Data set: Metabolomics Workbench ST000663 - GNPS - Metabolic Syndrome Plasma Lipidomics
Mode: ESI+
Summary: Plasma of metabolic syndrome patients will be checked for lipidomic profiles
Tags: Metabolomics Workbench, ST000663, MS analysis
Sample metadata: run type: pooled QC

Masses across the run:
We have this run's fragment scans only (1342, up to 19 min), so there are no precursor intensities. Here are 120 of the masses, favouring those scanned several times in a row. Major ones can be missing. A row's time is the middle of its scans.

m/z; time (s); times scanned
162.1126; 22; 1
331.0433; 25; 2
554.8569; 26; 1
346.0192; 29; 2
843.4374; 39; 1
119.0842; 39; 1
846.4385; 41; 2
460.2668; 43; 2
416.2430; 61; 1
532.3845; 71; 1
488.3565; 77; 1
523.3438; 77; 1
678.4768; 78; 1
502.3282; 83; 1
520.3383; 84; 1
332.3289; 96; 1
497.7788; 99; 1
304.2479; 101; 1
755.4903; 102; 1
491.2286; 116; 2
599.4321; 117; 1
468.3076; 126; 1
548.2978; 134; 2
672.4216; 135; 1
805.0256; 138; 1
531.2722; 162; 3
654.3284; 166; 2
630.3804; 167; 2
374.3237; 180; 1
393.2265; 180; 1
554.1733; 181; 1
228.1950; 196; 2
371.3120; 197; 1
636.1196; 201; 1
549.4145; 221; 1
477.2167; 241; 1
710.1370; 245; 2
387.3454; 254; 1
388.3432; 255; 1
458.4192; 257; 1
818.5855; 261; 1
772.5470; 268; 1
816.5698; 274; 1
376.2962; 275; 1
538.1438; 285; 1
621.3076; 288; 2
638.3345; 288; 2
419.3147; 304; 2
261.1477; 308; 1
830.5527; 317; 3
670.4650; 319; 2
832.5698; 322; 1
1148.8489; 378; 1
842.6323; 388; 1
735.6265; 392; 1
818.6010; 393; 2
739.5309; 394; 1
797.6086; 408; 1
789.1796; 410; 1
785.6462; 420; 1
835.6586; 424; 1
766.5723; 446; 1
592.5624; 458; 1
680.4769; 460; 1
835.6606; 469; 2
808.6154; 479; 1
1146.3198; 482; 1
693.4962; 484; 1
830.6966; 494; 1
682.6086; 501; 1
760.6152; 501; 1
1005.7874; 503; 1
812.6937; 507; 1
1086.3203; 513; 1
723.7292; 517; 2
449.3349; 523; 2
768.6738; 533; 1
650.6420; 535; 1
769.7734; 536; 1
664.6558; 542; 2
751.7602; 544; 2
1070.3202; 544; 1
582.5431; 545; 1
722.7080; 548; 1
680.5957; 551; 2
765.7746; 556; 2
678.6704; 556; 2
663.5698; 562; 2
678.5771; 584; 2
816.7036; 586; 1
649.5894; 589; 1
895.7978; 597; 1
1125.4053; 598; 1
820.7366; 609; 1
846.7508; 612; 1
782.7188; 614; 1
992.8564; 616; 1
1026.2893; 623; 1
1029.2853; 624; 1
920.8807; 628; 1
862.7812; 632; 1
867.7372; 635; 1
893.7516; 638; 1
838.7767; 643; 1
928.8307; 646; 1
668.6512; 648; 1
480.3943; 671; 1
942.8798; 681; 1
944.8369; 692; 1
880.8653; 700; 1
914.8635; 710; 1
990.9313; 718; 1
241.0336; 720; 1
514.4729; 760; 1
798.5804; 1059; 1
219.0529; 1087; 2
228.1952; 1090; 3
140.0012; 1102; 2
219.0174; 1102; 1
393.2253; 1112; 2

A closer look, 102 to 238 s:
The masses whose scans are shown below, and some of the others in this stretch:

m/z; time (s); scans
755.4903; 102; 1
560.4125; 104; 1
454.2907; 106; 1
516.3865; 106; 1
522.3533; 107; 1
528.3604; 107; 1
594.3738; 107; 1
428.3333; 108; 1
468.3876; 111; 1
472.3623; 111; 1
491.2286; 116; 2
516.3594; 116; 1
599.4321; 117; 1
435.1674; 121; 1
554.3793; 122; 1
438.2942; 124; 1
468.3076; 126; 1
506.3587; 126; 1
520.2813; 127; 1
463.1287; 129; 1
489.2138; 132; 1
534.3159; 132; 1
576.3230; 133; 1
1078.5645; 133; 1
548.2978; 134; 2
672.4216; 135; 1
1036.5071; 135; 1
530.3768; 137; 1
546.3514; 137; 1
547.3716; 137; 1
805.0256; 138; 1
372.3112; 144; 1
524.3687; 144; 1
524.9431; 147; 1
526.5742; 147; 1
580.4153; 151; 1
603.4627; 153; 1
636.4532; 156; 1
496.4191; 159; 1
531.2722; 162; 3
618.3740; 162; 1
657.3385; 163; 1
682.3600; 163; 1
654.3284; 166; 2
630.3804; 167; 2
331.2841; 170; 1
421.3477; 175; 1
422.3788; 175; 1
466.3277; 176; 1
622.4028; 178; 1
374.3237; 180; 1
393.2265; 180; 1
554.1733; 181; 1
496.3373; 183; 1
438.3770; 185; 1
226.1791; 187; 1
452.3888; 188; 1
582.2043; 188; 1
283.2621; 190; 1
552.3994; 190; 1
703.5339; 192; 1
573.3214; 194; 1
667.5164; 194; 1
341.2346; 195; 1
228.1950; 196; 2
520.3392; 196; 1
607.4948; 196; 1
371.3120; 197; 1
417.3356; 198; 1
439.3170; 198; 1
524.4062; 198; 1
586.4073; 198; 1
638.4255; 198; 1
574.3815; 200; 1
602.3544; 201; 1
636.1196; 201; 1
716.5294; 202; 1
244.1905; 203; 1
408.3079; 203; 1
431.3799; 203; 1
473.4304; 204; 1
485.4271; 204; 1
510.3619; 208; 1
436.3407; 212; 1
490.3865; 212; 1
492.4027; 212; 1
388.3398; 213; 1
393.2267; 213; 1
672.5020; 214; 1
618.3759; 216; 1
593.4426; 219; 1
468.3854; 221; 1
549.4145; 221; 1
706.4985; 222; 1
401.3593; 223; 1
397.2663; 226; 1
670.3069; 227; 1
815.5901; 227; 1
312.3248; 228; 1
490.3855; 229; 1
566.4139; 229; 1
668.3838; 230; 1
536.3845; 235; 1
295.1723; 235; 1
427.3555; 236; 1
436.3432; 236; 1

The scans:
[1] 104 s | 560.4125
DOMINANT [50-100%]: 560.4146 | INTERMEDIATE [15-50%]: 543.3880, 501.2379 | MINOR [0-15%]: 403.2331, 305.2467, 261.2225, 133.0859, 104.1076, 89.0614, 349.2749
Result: Likely formula C30H54O8 ([M+NH4]+, ion C30H58NO8+). (p = 0.95).
Structure candidates for C30H54O8 [M+NH4]+, most likely first: CCCCCCCCCCc1ccc(OCCOCCOCCOCCOCCOCCOCCO)cc1 (in silico) (0.11) | CCCCCCCC(C)(C)c1ccc(OCCOCCOCCOCCOCCOCCOCCO)cc1 (in silico) (0.04) | other (0.85)
Peak formulas, by exact mass: 261.2225: C18H29O+ | 305.2467: C20H33O2+ | 403.2331: C20H35O8+ loss of C10H23N | 543.3880: C30H55O8+ loss of NH3 | 560.4146: precursor

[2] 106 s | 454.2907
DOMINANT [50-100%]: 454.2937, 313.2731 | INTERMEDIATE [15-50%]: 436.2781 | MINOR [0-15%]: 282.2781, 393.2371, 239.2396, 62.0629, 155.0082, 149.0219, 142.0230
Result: [M+H]+ of LPE 16:0, C21H44NO7P (rule-based lipid annotation).
Peak formulas, by exact mass: 282.2781: C18H36NO+ loss of C3H9O6P | 313.2731: C19H37O3+ loss of C2H8NO4P | 454.2937: precursor

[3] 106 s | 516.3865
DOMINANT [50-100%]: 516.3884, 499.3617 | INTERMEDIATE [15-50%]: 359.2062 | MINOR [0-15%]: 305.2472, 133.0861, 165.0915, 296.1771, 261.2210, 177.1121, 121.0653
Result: Likely formula C28H50O7 ([M+NH4]+, ion C28H54NO7+). (p = 0.96).
Structure candidates for C28H50O7 [M+NH4]+, most likely first: CCCCCCCCCCc1ccc(OCCOCCOCCOCCOCCOCCO)cc1 (0.19) | other (0.81)
Peak formulas, by exact mass: 121.0653: C8H9O+ | 165.0915: C10H13O2+ | 261.2210: C18H29O+ | 359.2062: C18H31O7+ loss of C10H23N | 499.3617: C28H51O7+ loss of NH3 | 516.3884: precursor

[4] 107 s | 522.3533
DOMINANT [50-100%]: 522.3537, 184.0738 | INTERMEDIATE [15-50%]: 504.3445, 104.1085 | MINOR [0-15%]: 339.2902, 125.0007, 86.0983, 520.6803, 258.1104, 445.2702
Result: Level 3: LPC 18:1 | C26H52NO7P | [M+H]+.
Peak formulas, by exact mass: 125.0007: C2H6O4P+ | 184.0738: C5H15NO4P+ | 258.1104: C8H21NO6P+ | 339.2902: C21H39O3+ loss of C5H14NO4P | 445.2702: C23H42O6P+ | 504.3445: C26H51NO6P+ loss of H2O | 522.3537: precursor

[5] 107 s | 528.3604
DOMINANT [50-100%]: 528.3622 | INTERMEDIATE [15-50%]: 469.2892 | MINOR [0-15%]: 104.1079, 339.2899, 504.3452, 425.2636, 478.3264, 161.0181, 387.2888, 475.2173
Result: Losses from the precursor: C3H9N to 469.2892. Small ions: 104.1079 C5H14NO+. Often a marker: 104.1079 (choline); isomers are possible. Formula: undetermined. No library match.

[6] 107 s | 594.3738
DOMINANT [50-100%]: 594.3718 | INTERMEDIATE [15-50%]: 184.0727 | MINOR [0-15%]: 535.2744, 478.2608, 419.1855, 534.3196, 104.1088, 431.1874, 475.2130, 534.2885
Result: Formula: undetermined. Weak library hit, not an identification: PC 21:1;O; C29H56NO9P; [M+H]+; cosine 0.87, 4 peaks.

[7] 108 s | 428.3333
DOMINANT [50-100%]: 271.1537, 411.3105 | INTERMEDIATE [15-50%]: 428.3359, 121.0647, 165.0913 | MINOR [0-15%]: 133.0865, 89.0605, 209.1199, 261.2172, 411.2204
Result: Likely formula C24H42O5 ([M+NH4]+, ion C24H46NO5+). (p = 0.98).
Peak formulas, by exact mass: 121.0647: C8H9O+ | 165.0913: C10H13O2+ | 271.1537: C14H23O5+ loss of C10H23N | 411.3105: C24H43O5+ loss of NH3 | 428.3359: precursor

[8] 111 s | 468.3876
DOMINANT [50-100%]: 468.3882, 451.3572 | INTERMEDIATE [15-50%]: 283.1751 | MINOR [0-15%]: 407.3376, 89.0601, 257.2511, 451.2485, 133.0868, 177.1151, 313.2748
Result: Ion formula C24H54NO7+; adduct and structure open. A better scan would help confirm this.

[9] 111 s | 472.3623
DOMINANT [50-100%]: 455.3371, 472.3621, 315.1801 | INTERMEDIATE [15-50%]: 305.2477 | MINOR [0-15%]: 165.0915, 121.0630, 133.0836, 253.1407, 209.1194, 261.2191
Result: Likely formula C26H46O6 ([M+NH4]+, ion C26H50NO6+). (p = 0.98). Class: Benzene and substituted derivatives.
Peak formulas, by exact mass: 165.0915: C10H13O2+ | 315.1801: C16H27O6+ loss of C10H23N | 455.3371: C26H47O6+ loss of NH3 | 472.3621: precursor

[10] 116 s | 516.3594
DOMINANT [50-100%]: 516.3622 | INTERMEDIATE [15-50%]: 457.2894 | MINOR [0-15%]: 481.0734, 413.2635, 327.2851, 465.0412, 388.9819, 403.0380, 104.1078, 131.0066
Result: Losses from the precursor: C3H9N to 457.2894. Small ions: 104.1078 C5H14NO+. Formula: undetermined. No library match.

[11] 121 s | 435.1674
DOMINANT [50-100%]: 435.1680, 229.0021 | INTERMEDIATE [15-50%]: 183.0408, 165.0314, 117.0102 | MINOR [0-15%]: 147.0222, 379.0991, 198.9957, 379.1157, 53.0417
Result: Likely formula C19H32O7P2 ([M+H]+, ion C19H33O7P2+). (p = 0.93). Class: Benzene and substituted derivatives.
Structure candidates for C19H32O7P2 [M+H]+, most likely first: CC(C)(C)c1ccc(OP2OCC(CO)(COP(O)O)CO2)c(C(C)(C)C)c1 (in silico) (0.20) | other (0.80)
Peak formulas, by exact mass: 165.0314: C5H10O4P+ | 229.0021: C5H11O6P2+ | 435.1680: precursor

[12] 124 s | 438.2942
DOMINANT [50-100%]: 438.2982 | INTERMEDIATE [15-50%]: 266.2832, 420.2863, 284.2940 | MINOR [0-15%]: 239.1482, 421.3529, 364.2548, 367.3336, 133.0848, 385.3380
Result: C21H44NO6P, [M+H]+: LPE O-16:1 or an isomer (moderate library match). Compound class: ether lysophosphatidylethanolamine.
Peak formulas, by exact mass: 266.2832: C18H36N+ loss of C3H9O6P | 284.2940: C18H38NO+ loss of C3H7O5P | 420.2863: C21H43NO5P+ loss of H2O | 438.2982: precursor

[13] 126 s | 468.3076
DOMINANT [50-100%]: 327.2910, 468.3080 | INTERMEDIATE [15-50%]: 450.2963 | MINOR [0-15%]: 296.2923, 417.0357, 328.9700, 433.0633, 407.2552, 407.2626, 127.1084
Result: LPE 17:0, C22H46NO7P, [M+H]+; lysophosphatidylethanolamine by its class-specific fragments.
Peak formulas, by exact mass: 327.2910: C20H39O3+ loss of C2H8NO4P | 407.2552: C20H40O6P+ loss of C2H7NO | 450.2963: C22H45NO6P+ loss of H2O | 468.3080: precursor

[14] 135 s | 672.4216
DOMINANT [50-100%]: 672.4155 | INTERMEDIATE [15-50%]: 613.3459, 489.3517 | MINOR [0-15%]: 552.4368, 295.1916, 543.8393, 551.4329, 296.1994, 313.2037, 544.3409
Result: Ranked ion formulas (unconfirmed): C33H64NNaO9P+, score 0.12. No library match.

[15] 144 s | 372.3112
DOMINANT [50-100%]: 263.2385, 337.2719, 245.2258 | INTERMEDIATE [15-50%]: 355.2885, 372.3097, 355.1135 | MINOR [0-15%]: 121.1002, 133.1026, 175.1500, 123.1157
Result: Lipid MG 18:2 (C21H38O4, [M+NH4]+); chains and positions are not fixed. (p = 0.96).
Peak formulas, by exact mass: 121.1002: C9H13+ | 245.2258: C18H29+ | 263.2385: C18H31O+ | 337.2719: C21H37O3+ loss of H2O + NH3 | 372.3097: precursor

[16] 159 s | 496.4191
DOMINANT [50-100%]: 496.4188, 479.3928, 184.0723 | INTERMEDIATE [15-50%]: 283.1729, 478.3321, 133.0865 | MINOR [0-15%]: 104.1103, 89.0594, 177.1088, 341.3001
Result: Small ions: 133.0865 C6H13O3+, 89.0594 C4H9O2+. Often a marker: 133.0865 (polyethylene glycol unit), 89.0594 (polyethylene glycol unit); isomers are possible. Formula: undetermined. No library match.

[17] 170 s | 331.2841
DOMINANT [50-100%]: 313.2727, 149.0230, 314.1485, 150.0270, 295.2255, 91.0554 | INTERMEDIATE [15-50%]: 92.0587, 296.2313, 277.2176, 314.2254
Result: Small ions: 91.0554 C7H7+. Often a marker: 91.0554 (benzyl or tropylium); isomers are possible. Formula: undetermined. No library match.

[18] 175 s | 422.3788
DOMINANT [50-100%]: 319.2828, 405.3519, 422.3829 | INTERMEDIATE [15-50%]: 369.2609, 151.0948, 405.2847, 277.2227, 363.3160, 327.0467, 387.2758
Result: Formula: undetermined. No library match.

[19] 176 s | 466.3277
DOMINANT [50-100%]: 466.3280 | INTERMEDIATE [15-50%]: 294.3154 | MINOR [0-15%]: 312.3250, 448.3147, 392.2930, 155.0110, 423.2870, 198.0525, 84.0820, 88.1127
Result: Likely formula C23H48NO6P ([M+H]+, ion C23H49NO6P+). (p = 0.98). Class: Glycerophospholipids.
Peak formulas, by exact mass: 155.0110: C3H8O5P+ | 294.3154: C20H40N+ loss of C3H9O6P | 312.3250: C20H42NO+ loss of C3H7O5P | 392.2930: C20H43NO4P+ loss of C3H6O2 | 423.2870: C21H44O6P+ loss of C2H5N | 466.3280: precursor

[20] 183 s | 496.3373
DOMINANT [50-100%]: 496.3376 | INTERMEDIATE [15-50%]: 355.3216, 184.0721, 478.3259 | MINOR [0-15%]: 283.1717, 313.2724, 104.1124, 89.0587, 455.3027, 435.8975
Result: Ion formula C24H51NO7P+; adduct and structure open. (p = 1.00). Class: Glycerophospholipids.
Peak formulas, by exact mass: 313.2724: C19H37O3+ loss of C5H14NO4P | 355.3216: C22H43O3+ loss of C2H8NO4P | 496.3376: precursor

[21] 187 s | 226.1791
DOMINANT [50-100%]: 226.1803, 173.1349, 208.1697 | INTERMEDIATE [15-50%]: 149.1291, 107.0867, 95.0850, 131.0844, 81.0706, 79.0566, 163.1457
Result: Likely formula C13H23NO2 ([M+H]+, ion C13H24NO2+).

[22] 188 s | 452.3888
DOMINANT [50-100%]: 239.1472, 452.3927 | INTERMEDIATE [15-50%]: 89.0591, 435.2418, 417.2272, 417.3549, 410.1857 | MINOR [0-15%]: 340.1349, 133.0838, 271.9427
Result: Losses from the precursor: H2O + NH3 to 417.3549. Small ions: 89.0591 C4H9O2+. Often a marker: 89.0591 (polyethylene glycol unit); isomers are possible. Formula: undetermined. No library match.

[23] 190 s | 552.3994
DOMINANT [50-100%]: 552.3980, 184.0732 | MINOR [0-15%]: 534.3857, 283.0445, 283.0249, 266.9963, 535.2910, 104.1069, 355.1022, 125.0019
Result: [M+H]+ of LPC 20:0, C28H58NO7P (rule-based lipid annotation). Branching and the place of the chain on the backbone are not determined.
Peak formulas, by exact mass: 184.0732: C5H15NO4P+ | 552.3980: precursor

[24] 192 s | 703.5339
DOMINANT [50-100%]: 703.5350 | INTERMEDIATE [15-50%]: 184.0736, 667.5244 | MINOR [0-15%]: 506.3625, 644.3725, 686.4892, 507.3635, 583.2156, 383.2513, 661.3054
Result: Ion formula probably C38H76N2O7P+. A better scan would help confirm this. (p = 0.69).
Peak formulas, by exact mass: 184.0736: C5H15NO4P+ | 506.3625: C26H53NO6P+ loss of C12H23NO | 703.5350: precursor

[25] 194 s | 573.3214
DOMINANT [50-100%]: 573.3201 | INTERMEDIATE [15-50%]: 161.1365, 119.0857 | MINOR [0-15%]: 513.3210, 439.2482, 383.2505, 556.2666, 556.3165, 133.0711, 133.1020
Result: Small ions: 133.1020 C10H13+, 119.0857 C9H11+. Formula: undetermined. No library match.

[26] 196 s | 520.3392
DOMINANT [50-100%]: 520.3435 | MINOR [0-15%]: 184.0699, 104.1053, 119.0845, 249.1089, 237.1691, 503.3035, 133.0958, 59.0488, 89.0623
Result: Ion formula probably C26H51NO7P+.

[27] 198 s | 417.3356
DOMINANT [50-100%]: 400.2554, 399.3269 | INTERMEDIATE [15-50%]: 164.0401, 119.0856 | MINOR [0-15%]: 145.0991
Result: Ion formula probably C27H45O3+. A better scan would help confirm this.

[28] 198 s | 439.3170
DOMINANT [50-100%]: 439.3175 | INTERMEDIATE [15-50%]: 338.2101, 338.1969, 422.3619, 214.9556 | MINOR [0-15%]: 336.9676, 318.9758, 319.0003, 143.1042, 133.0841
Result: Ion formula probably C27H44NaO3+. Another ion of the same compound would help confirm this.

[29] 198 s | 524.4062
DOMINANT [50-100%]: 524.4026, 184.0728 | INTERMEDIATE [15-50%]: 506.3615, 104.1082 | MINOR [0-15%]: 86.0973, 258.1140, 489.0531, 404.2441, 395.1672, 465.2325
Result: Small ions: 104.1082 C5H14NO+, 86.0973 C5H12N+. Often a marker: 104.1082 (choline); isomers are possible. Formula: undetermined. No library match.

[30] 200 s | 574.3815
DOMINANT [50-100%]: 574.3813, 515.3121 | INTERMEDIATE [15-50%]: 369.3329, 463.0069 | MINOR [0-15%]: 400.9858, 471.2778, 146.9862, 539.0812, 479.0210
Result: Likely formula C28H58NO7P ([M+Na]+, ion C28H58NNaO7P+). (p = 0.79). Class: Glycerophospholipids. A better scan would help confirm this.
Peak formulas, by exact mass: 515.3121: C25H49NaO7P+ loss of C3H9N | 574.3813: precursor

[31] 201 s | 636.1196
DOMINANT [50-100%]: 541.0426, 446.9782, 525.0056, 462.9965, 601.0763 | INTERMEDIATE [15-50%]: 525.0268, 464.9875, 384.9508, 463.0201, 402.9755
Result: Formula: undetermined. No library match.

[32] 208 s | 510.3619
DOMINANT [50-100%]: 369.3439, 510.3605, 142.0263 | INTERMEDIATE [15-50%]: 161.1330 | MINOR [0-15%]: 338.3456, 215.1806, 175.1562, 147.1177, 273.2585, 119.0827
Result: Losses from the precursor: C2H8NO4P to 369.3439. Small ions: 161.1330 C12H17+, 147.1177 C11H15+. Formula: undetermined. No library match.

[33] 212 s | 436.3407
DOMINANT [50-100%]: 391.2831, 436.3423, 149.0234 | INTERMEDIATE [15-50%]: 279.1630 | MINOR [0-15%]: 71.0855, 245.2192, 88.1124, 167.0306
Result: Likely formula C26H42O4 ([M+NH4]+, ion C26H46NO4+). (p = 0.94). Class: Benzene and substituted derivatives.
Peak formulas, by exact mass: 71.0855: C5H11+ | 149.0234: C8H5O3+ | 391.2831: C24H39O4+ loss of C2H7N | 436.3423: precursor

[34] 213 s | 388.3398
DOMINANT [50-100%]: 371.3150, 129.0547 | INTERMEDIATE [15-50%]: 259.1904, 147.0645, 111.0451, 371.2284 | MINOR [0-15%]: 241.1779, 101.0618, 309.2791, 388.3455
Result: Ion formula C22H46NO4+; adduct and structure open. (p = 1.00). Class: Fatty Acyls.
Peak formulas, by exact mass: 111.0451: C6H7O2+ | 129.0547: C6H9O3+ | 147.0645: C6H11O4+ | 259.1904: C14H27O4+ loss of C8H19N | 309.2791: C20H37O2+ | 371.3150: C22H43O4+ loss of NH3 | 388.3455: precursor

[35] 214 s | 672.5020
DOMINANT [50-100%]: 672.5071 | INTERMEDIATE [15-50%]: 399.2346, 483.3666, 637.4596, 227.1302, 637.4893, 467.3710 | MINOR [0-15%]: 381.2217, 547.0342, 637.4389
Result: Ion formula C37H70NO9+; adduct and structure open. (p = 0.98). Class: Glycerolipids.
Peak formulas, by exact mass: 227.1302: C15H17NO+• | 467.3710: C28H51O5+ | 483.3666: C28H51O6+ loss of C9H19NO3 | 637.4893: C37H67NO7+• | 672.5071: precursor

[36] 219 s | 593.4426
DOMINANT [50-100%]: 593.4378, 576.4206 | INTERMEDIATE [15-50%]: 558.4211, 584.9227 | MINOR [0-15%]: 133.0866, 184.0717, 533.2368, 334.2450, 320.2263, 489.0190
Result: Losses from the precursor: NH3 to 576.4206. Small ions: 133.0866 C6H13O3+. Often a marker: 133.0866 (polyethylene glycol unit); isomers are possible. Formula: undetermined. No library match.

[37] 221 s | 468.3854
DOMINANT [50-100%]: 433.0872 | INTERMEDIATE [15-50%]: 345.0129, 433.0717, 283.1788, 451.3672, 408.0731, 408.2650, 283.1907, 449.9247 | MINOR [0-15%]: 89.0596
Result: Ion formula probably C24H54NO7+. A better scan would help confirm this.

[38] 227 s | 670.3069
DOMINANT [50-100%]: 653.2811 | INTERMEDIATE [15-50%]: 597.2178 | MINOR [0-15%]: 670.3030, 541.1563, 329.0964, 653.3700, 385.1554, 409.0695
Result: Losses from the precursor: NH3 to 653.2811. Ranked ion formulas (unconfirmed): C36H45N3NaO8+, score 0.12; C36H43F3N3O6+, score 0.11. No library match.

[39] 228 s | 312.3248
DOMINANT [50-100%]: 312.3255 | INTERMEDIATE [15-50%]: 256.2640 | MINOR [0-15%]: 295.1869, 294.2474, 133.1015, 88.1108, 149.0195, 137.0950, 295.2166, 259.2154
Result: Likely formula C20H41NO ([M+H]+, ion C20H42NO+).

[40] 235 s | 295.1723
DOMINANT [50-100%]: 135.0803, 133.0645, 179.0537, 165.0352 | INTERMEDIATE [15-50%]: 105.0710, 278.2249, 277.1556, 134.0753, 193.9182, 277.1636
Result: Losses from the precursor: H2O to 277.1636. Small ions: 105.0710 C8H9+. Ranked ion formulas (unconfirmed): C17H27O2S+, score 0.20. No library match.

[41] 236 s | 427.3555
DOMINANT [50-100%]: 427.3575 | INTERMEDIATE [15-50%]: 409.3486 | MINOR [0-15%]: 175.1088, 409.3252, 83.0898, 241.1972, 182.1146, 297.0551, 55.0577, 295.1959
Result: Ion formula probably C29H47O2+.

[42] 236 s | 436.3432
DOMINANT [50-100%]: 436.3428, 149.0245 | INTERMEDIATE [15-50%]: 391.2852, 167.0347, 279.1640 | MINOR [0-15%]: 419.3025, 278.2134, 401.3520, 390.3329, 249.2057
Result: Likely formula C26H42O4 ([M+NH4]+, ion C26H46NO4+). (p = 0.77). Class: Benzene and substituted derivatives. A better scan would help confirm this.
Peak formulas, by exact mass: 149.0245: C8H5O3+ | 167.0347: C8H7O4+ | 249.2057: C13H29O4+ loss of C13H17N | 278.2134: C17H28NO2+ loss of C9H18O2 | 391.2852: C24H39O4+ loss of C2H7N | 436.3428: precursor

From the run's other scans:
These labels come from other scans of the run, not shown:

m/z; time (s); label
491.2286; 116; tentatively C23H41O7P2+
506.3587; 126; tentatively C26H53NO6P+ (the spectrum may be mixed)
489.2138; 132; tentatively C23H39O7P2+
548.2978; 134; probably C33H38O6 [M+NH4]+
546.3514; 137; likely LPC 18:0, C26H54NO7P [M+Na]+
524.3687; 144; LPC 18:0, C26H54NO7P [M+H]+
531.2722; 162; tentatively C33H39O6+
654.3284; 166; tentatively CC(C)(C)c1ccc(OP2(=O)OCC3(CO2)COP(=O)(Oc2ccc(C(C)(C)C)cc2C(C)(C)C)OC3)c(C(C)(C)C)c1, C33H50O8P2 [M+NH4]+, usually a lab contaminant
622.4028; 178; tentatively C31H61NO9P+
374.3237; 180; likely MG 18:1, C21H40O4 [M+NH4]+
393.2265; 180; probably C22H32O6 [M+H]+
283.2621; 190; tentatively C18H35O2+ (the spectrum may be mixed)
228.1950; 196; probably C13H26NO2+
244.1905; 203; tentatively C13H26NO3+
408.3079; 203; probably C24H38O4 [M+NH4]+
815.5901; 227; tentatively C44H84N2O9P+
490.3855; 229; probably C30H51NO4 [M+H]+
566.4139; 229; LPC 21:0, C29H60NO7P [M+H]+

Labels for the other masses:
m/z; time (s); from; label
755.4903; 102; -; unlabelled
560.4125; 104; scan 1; probably C30H54O8 [M+NH4]+, in a PEG-type series, so probably a contaminant
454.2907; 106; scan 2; LPE 16:0, C21H44NO7P [M+H]+
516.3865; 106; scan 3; probably C28H50O7 [M+NH4]+, in a PEG-type series, so probably a contaminant
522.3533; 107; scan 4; LPC 18:1, C26H52NO7P [M+H]+
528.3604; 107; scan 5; unlabelled
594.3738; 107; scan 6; unlabelled
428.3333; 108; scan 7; probably C24H42O5 [M+NH4]+, in a PEG-type series, so probably a contaminant
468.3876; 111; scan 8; probably C24H54NO7+
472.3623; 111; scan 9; probably C26H46O6 [M+NH4]+, in a PEG-type series, so probably a contaminant
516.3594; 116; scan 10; unlabelled
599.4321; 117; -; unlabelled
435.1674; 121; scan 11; probably C19H32O7P2 [M+H]+
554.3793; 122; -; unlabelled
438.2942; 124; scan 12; tentatively LPE O-16:1 or an isomer, C21H44NO6P [M+H]+
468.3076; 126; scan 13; LPE 17:0, C22H46NO7P [M+H]+
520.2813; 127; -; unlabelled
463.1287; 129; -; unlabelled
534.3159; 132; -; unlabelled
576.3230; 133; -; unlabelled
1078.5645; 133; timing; probably [2M+NH4]+ of the molecule that gives 548.2978 (C33H38O6)
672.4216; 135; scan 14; unlabelled
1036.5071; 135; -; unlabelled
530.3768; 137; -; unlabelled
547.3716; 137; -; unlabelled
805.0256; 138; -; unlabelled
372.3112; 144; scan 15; MG 18:2, C21H38O4 [M+NH4]+
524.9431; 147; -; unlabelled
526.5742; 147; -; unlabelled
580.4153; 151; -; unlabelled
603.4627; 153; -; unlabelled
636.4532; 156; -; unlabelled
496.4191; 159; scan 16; unlabelled
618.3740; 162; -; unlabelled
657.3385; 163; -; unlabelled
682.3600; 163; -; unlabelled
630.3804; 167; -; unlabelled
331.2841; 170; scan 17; unlabelled
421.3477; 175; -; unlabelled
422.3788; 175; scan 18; unlabelled
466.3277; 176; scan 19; probably C23H48NO6P [M+H]+
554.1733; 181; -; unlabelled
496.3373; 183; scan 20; C24H51NO7P+
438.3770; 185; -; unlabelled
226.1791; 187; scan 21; probably C13H23NO2 [M+H]+
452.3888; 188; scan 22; unlabelled
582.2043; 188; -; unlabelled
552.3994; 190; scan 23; LPC 20:0, C28H58NO7P [M+H]+
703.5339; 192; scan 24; tentatively C38H76N2O7P+
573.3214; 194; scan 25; unlabelled
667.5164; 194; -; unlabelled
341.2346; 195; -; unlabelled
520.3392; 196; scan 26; tentatively C26H51NO7P+
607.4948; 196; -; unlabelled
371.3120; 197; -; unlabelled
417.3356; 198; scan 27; tentatively C27H45O3+
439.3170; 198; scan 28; tentatively C27H44NaO3+
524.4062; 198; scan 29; unlabelled
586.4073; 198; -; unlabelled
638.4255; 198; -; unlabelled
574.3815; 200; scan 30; probably C28H58NO7P [M+Na]+
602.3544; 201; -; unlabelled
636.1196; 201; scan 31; unlabelled
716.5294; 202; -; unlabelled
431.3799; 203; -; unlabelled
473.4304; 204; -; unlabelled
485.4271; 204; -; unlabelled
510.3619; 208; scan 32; unlabelled
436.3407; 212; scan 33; probably C26H42O4 [M+NH4]+
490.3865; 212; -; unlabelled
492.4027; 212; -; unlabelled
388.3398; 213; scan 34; C22H46NO4+
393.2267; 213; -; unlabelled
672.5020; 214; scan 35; C37H70NO9+
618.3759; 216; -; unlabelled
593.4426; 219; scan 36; unlabelled
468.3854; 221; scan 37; tentatively C24H54NO7+
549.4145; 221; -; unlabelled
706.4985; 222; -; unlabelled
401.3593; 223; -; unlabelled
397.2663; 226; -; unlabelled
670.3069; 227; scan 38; unlabelled
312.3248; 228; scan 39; probably C20H41NO [M+H]+
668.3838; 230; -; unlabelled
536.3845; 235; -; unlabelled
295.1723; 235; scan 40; unlabelled
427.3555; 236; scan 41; tentatively C29H47O2+
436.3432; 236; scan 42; probably C26H42O4 [M+NH4]+

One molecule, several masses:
- At 134 s, 2 masses probably come from one molecule, C33H38O6: 548.2978 [M+NH4]+ and 1078.5645 [2M+NH4]+.